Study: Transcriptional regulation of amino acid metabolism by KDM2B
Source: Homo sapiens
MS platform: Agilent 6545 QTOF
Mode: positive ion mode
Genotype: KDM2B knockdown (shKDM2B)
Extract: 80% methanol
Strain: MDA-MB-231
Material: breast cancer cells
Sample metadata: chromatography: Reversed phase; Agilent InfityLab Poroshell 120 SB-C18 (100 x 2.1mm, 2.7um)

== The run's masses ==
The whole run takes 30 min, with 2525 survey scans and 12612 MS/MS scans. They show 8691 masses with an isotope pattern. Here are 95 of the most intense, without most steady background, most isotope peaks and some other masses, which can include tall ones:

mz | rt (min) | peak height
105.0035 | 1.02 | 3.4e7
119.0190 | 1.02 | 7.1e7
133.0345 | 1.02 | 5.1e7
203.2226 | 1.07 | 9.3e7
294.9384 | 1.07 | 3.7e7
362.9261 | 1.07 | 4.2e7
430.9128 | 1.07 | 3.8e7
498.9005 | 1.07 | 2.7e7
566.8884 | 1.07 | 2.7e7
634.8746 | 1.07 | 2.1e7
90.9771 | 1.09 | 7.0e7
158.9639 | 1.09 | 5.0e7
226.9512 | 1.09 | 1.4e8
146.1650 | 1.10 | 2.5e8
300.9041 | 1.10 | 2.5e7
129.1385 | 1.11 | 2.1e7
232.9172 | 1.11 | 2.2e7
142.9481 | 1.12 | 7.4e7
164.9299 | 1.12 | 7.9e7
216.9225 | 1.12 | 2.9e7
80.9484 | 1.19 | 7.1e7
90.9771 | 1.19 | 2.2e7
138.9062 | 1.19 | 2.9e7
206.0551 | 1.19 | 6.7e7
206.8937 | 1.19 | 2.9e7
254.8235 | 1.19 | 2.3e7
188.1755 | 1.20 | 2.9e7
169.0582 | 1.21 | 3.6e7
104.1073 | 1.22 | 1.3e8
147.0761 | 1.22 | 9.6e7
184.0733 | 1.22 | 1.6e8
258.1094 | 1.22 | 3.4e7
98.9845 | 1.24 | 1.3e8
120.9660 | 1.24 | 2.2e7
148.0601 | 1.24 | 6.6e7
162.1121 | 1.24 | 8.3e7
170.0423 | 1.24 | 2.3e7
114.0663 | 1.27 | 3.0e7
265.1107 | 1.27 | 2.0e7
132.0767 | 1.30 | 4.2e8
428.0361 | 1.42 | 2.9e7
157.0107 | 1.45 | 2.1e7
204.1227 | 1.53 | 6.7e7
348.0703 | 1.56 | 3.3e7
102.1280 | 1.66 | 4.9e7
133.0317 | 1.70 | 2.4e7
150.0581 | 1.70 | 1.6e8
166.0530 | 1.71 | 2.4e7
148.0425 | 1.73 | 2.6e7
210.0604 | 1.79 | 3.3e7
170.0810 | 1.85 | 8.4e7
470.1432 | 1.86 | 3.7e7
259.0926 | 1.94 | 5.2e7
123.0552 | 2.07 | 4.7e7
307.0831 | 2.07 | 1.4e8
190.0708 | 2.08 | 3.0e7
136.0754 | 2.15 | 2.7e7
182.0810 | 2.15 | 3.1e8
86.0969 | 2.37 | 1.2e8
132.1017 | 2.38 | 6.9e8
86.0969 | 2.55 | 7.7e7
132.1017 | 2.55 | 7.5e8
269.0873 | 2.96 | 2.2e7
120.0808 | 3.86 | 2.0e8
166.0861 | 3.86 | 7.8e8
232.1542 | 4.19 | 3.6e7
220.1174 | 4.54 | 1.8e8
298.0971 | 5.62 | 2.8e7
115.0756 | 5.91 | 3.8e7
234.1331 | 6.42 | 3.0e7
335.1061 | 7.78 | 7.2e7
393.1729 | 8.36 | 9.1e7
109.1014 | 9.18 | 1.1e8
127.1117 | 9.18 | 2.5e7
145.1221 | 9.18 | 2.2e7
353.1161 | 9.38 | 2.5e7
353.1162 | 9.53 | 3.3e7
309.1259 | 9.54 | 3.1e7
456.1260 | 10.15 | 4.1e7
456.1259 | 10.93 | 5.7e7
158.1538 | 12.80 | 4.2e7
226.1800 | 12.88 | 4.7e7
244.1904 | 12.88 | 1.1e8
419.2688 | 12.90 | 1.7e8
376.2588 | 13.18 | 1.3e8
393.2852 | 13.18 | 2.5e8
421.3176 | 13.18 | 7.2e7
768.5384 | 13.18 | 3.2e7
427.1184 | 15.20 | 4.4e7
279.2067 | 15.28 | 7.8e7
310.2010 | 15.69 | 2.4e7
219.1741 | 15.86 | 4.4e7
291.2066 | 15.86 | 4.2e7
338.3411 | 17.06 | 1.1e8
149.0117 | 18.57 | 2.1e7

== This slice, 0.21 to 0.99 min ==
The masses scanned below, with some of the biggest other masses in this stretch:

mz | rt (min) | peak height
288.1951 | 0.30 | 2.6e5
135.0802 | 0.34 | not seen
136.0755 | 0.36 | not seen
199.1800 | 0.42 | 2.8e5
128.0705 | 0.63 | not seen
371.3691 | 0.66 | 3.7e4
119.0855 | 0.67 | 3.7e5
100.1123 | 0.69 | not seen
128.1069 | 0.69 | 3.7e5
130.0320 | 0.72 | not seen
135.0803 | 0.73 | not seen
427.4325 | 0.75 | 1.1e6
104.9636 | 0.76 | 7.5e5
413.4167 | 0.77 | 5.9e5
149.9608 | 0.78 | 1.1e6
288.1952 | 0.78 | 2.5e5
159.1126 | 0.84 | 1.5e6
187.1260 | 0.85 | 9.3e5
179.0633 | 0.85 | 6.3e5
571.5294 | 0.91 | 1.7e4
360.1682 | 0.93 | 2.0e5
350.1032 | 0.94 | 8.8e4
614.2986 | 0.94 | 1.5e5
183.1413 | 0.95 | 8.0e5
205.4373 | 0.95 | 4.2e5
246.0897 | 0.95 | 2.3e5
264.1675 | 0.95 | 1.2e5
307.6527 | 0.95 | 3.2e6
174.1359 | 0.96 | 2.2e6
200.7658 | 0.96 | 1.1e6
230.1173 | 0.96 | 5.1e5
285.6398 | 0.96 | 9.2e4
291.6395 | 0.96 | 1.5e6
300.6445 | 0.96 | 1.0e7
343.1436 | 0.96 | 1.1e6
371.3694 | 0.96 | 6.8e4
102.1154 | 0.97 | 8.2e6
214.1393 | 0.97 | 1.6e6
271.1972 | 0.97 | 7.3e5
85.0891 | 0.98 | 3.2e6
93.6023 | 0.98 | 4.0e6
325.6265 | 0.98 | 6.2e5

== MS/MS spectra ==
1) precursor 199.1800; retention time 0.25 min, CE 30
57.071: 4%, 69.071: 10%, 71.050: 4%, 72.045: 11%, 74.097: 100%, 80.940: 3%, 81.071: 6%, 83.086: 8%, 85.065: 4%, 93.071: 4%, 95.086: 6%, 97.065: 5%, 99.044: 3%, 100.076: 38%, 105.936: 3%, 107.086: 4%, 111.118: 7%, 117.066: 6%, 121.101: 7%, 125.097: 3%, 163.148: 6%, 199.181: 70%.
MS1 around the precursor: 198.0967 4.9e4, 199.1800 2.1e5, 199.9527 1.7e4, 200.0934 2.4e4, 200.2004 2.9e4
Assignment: C11H23N2O+; most likely C11H22N2O as [M+H]+. No structure assigned. Estimated probability 0.96. Likely class: Organic carbonic acids and derivatives.
Possible structures for C11H22N2O [M+H]+ (probability): 3-cyclohexyl-1,1-diethylurea, CCN(CC)C(=O)NC1CCCCC1: 17%; none of these: 83%
Peak formulas, by exact mass: m/z 57.071 C4H9+; m/z 69.071 C5H9+; m/z 71.050 C4H7O+; m/z 72.045 C3H6NO+; m/z 74.097 C4H12N+; m/z 81.071 C6H9+; m/z 83.086 C6H11+; m/z 85.065 C5H9O+; m/z 95.086 C7H11+; m/z 97.065 C6H9O+; m/z 100.076 C5H10NO+ (C6H13N lost); m/z 107.086 C8H11+; m/z 111.118 C8H15+ (C3H8N2O lost); m/z 121.101 C9H13+; m/z 199.181 precursor

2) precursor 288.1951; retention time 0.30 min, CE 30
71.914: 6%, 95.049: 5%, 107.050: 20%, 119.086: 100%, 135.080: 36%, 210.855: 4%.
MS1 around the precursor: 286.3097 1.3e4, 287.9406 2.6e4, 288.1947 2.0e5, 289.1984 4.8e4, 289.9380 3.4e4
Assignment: C18H26NO2+; most likely C18H22O2 as [M+NH4]+. No structure assigned. Estimated probability 0.98. Likely class: Benzene and substituted derivatives.
Possible structures for C18H22O2 [M+NH4]+ (probability): Dicumyl peroxide, CC(C)(OOC(C)(C)c1ccccc1)c1ccccc1: 10%; none of these: 90%
Peak formulas, by exact mass: m/z 95.049 C6H7O+; m/z 107.050 C7H7O+; m/z 119.086 C9H11+; m/z 135.080 C9H11O+

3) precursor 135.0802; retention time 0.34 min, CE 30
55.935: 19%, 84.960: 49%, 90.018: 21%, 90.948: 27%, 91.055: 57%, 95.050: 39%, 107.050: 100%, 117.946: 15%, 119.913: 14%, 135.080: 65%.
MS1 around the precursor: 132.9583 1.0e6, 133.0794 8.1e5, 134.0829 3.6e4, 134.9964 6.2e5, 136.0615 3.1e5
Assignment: Composition C9H11O+; not identified further. Estimated probability 1.00.
Peak formulas, by exact mass: m/z 91.055 C7H7+ (C2H4O lost); m/z 95.050 C6H7O+ (C3H4 lost); m/z 107.050 C7H7O+ (C2H4 lost); m/z 135.080 precursor

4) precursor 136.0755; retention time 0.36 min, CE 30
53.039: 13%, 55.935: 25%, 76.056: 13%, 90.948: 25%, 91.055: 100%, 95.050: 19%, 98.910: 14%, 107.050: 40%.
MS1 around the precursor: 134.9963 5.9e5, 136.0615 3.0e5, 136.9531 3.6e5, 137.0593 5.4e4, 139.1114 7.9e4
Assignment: Composition C8H10NO+; not identified further. Estimated probability 1.00.
Peak formulas, by exact mass: m/z 53.039 C4H5+ (C4H5NO lost); m/z 91.055 C7H7+ (CH3NO lost); m/z 95.050 C6H7O+ (C2H3N lost); m/z 107.050 C7H7O+ (CH3N lost)

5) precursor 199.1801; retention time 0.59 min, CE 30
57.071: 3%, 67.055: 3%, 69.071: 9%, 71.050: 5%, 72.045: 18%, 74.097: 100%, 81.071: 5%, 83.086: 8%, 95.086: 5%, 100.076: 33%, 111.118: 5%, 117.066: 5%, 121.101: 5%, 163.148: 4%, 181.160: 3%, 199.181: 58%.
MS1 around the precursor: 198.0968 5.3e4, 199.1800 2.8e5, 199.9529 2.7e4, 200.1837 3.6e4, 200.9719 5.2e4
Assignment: C11H23N2O+; most likely C11H22N2O as [M+H]+. No structure assigned. Estimated probability 0.97. Likely class: Organic carbonic acids and derivatives.
Possible structures for C11H22N2O [M+H]+ (probability): 3-cyclohexyl-1,1-diethylurea, CCN(CC)C(=O)NC1CCCCC1: 17%; none of these: 83%
Peak formulas, by exact mass: m/z 69.071 C5H9+; m/z 71.050 C4H7O+; m/z 72.045 C3H6NO+; m/z 74.097 C4H12N+; m/z 81.071 C6H9+; m/z 83.086 C6H11+; m/z 95.086 C7H11+; m/z 100.076 C5H10NO+ (C6H13N lost); m/z 111.118 C8H15+ (C3H8N2O lost); m/z 121.101 C9H13+; m/z 199.181 precursor

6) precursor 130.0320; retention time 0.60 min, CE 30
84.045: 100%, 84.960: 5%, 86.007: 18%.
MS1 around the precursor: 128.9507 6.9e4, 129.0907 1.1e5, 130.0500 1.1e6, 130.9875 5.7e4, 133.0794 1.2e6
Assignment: Composition C5H8NOS+; not identified further. Possibly formed in the source. Estimated probability 1.00.
Peak formulas, by exact mass: m/z 84.045 C4H6NO+ (CH2S lost); m/z 86.007 C3H4NS+ (C2H4O lost)

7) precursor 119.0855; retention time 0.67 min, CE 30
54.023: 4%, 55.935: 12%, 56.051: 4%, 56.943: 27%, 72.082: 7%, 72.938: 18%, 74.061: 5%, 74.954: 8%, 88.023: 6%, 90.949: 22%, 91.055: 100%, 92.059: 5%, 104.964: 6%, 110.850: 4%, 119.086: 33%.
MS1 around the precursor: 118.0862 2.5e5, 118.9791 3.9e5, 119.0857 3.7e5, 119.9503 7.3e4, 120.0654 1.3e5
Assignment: Composition C9H11+; not identified further. Possibly formed in the source. Estimated probability 0.98.
Peak formulas, by exact mass: m/z 91.055 C7H7+ (C2H4 lost); m/z 119.086 precursor

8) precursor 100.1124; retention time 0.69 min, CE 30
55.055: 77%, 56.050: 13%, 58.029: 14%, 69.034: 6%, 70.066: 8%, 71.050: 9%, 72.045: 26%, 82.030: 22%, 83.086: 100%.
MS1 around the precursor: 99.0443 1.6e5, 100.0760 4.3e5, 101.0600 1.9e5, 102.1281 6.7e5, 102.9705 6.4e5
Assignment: C6H14N+; most likely C6H13N as [M+H]+. No structure assigned. Estimated probability 0.96.
Possible structures for C6H13N [M+H]+ (probability): Cyclohexylamine, NC1CCCCC1: 27%; none of these: 73%
Peak formulas, by exact mass: m/z 55.055 C4H7+ (C2H7N lost); m/z 56.050 C3H6N+ (C3H8 lost); m/z 70.066 C4H8N+ (C2H6 lost); m/z 83.086 C6H11+ (NH3 lost)

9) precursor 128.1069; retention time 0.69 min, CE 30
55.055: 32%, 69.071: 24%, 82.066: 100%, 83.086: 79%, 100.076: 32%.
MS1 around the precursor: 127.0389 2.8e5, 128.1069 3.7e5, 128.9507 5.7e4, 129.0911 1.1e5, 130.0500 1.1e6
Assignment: Composition C7H14NO+; not identified further. Estimated probability 1.00.
Possible structures for C7H13NO [M+H]+ (probability): N-Cyclohexylformamide, O=CNC1CCCCC1: 21%; none of these: 79%
Peak formulas, by exact mass: m/z 55.055 C4H7+ (C3H7NO lost); m/z 82.066 C5H8N+ (C2H6O lost); m/z 83.086 C6H11+ (CH3NO lost); m/z 100.076 C5H10NO+ (C2H4 lost)

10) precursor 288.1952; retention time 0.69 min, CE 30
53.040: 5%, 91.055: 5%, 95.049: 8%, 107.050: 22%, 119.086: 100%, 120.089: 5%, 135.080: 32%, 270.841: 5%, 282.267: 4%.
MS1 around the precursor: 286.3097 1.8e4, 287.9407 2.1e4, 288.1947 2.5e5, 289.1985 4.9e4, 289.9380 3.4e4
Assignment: C18H26NO2+; most likely C18H22O2 as [M+NH4]+. No structure assigned. Estimated probability 0.98. Likely class: Benzene and substituted derivatives.
Possible structures for C18H22O2 [M+NH4]+ (probability): Dicumyl peroxide, CC(C)(OOC(C)(C)c1ccccc1)c1ccccc1: 10%; none of these: 90%
Peak formulas, by exact mass: m/z 53.040 C4H5+; m/z 91.055 C7H7+; m/z 95.049 C6H7O+; m/z 107.050 C7H7O+; m/z 119.086 C9H11+; m/z 135.080 C9H11O+

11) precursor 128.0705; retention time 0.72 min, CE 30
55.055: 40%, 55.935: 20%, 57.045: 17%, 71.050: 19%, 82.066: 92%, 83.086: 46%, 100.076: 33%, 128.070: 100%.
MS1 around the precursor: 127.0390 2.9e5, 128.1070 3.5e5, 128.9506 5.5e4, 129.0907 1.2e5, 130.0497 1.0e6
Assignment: Composition C6H10NO2+; not identified further. Estimated probability 1.00. Likely class: Carboxylic acids and derivatives.
Peak formulas, by exact mass: m/z 55.055 C4H7+ (C2H3NO2 lost); m/z 71.050 C4H7O+ (C2H3NO lost); m/z 82.066 C5H8N+ (CH2O2 lost); m/z 100.076 C5H10NO+ (CO lost); m/z 128.070 precursor

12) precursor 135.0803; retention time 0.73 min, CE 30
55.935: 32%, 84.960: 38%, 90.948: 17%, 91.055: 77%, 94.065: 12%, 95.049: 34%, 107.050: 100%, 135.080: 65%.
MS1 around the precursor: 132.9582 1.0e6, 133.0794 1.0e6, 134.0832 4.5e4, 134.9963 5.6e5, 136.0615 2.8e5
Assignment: Composition C9H11O+; not identified further. Estimated probability 1.00.
Peak formulas, by exact mass: m/z 91.055 C7H7+ (C2H4O lost); m/z 95.049 C6H7O+ (C3H4 lost); m/z 107.050 C7H7O+ (C2H4 lost); m/z 135.080 precursor

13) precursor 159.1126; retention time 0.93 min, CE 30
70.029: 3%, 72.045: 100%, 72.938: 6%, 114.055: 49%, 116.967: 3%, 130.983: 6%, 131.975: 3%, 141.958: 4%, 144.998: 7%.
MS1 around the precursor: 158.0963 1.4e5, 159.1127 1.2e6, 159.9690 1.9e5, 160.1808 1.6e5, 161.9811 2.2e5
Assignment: [M+H]+ of C7H14N2O2; a weak lead is N,N-dimethylmorpholine-4-carboxamide, CN(C)C(=O)N1CCOCC1 or something close to it. Estimated probability 0.51.
Possible structures for C7H14N2O2 [M+H]+ (probability): N,N-dimethylmorpholine-4-carboxamide, CN(C)C(=O)N1CCOCC1: 40%; none of these: 60%
Peak formulas, by exact mass: m/z 72.045 C3H6NO+ (C4H9NO lost); m/z 114.055 C5H8NO2+ (C2H7N lost)

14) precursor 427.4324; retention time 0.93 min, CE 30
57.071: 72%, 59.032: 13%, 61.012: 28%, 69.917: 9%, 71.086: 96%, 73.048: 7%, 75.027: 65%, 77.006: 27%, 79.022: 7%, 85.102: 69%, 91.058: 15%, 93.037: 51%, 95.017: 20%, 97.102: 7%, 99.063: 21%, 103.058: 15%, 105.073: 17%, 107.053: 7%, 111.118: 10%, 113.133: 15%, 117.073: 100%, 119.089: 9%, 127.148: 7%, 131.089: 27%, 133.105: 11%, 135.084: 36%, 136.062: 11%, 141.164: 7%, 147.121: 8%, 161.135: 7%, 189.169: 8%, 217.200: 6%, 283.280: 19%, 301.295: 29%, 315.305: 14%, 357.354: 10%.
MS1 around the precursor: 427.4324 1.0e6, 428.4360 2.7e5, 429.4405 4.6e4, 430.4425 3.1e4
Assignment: Small ions: 141.164 C10H21+, 136.062 C5H6N5+, 113.133 C8H17+, 111.118 C8H15+, 97.102 C7H13+, 85.102 C6H13+, 71.086 C5H11+.

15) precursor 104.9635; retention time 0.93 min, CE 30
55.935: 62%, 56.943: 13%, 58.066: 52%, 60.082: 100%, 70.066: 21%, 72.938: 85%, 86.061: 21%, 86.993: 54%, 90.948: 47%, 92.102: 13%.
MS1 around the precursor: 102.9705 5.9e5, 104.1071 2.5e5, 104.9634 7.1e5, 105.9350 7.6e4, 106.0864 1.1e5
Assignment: Probably not a sample metabolite as such: iron adduct ion, FeCH5O2+. Estimated probability 0.97.

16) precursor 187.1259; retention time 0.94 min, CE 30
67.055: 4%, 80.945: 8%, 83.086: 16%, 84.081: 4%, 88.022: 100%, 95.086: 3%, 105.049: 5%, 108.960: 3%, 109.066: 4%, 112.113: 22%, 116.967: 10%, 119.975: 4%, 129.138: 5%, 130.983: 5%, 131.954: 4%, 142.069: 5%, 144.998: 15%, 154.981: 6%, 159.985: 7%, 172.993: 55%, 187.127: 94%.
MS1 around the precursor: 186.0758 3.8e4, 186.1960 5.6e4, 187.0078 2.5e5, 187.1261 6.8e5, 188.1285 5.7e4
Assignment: C9H19N2S+; most likely C9H18N2S as [M+H]+. No structure assigned. Estimated probability 0.74.
Possible structures for C9H18N2S [M+H]+ (probability): 3-cyclohexyl-1,1-dimethylthiourea, CN(C)C(=S)NC1CCCCC1: 35%; none of these: 65%
Peak formulas, by exact mass: m/z 83.086 C6H11+; m/z 88.022 C3H6NS+ (C6H13N lost); m/z 105.049 C3H9N2S+ (C6H10 lost); m/z 112.113 C7H14N+ (C2H5NS lost); m/z 129.138 C7H17N2+ (C2H2S lost); m/z 142.069 C7H12NS+ (C2H7N lost); m/z 187.127 precursor

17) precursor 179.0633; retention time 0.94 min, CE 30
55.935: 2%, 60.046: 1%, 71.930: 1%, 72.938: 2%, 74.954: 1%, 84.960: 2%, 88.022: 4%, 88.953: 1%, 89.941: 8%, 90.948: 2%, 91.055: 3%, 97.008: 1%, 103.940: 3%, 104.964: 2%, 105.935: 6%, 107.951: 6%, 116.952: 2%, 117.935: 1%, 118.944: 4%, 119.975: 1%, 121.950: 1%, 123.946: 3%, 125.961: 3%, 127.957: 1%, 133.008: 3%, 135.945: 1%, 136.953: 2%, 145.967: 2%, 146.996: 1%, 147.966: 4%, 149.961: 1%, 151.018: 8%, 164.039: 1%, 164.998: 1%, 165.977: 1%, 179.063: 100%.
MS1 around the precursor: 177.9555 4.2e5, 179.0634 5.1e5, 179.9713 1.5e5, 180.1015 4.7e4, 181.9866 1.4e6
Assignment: Likely inorganic or metal-containing ion. A better scan would help confirm this. Estimated probability 0.78.

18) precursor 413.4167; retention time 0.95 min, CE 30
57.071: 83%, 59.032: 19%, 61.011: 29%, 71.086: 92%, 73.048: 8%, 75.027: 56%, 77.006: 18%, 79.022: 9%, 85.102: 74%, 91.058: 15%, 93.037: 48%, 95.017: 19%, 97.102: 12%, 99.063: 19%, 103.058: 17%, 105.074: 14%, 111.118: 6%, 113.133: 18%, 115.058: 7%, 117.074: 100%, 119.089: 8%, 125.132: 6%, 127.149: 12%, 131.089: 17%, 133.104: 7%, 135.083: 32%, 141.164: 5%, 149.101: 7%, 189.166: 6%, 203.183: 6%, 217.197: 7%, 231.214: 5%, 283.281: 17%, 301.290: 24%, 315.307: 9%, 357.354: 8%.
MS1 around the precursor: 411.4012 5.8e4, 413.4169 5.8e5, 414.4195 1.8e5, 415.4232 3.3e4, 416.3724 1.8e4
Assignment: Small ions: 141.164 C10H21+, 113.133 C8H17+, 111.118 C8H15+, 97.102 C7H13+, 85.102 C6H13+, 71.086 C5H11+.

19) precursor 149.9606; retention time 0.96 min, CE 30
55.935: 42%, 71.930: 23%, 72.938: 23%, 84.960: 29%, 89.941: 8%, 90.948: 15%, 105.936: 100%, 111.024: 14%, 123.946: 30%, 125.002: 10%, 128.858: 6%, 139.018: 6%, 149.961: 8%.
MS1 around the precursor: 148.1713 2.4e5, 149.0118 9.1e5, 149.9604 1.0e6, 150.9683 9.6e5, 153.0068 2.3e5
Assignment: Likely inorganic or metal-containing ion. Estimated probability 0.80.

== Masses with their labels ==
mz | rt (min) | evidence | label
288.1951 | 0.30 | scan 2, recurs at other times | probably C18H22O2 [M+NH4]+ (perhaps background, or a peak's tail)
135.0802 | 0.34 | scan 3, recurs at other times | C9H11O+ (not in the survey scan, so doubtful) (perhaps background, or a peak's tail)
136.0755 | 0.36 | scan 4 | C8H10NO+ (not in the survey scan, so doubtful)
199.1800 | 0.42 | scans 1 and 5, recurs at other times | probably C11H22N2O [M+H]+ (perhaps background, or a peak's tail)
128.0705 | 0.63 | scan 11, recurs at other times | C6H10NO2+ (not in the survey scan, so doubtful) (perhaps background, or a peak's tail)
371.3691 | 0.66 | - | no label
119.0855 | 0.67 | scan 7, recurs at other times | probably C9H11+ (perhaps background, or a peak's tail)
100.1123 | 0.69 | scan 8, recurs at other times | probably C6H13N [M+H]+ (not in the survey scan, so doubtful) (perhaps background, or a peak's tail)
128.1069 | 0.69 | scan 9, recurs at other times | C7H14NO+ (perhaps background, or a peak's tail)
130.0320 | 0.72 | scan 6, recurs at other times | C5H8NOS+ (not in the survey scan, so doubtful) (perhaps background, or a peak's tail)
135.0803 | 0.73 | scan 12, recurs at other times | C9H11O+ (not in the survey scan, so doubtful) (perhaps background, or a peak's tail)
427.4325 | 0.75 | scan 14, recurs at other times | no label (perhaps background, or a peak's tail)
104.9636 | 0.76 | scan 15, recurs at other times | probably an iron adduct ion (perhaps background, or a peak's tail)
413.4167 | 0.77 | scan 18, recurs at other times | no label (perhaps background, or a peak's tail)
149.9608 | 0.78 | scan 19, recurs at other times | probably an inorganic or metal-containing ion (perhaps background, or a peak's tail)
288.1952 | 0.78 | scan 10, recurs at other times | probably C18H22O2 [M+NH4]+ (perhaps background, or a peak's tail)
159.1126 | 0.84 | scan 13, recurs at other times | tentatively N,N-dimethylmorpholine-4-carboxamide or an isomer, C7H14N2O2 [M+H]+ (perhaps background, or a peak's tail)
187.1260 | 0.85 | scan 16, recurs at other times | probably C9H18N2S [M+H]+ (perhaps background, or a peak's tail)
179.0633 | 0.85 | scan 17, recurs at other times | probably an inorganic or metal-containing ion (perhaps background, or a peak's tail)
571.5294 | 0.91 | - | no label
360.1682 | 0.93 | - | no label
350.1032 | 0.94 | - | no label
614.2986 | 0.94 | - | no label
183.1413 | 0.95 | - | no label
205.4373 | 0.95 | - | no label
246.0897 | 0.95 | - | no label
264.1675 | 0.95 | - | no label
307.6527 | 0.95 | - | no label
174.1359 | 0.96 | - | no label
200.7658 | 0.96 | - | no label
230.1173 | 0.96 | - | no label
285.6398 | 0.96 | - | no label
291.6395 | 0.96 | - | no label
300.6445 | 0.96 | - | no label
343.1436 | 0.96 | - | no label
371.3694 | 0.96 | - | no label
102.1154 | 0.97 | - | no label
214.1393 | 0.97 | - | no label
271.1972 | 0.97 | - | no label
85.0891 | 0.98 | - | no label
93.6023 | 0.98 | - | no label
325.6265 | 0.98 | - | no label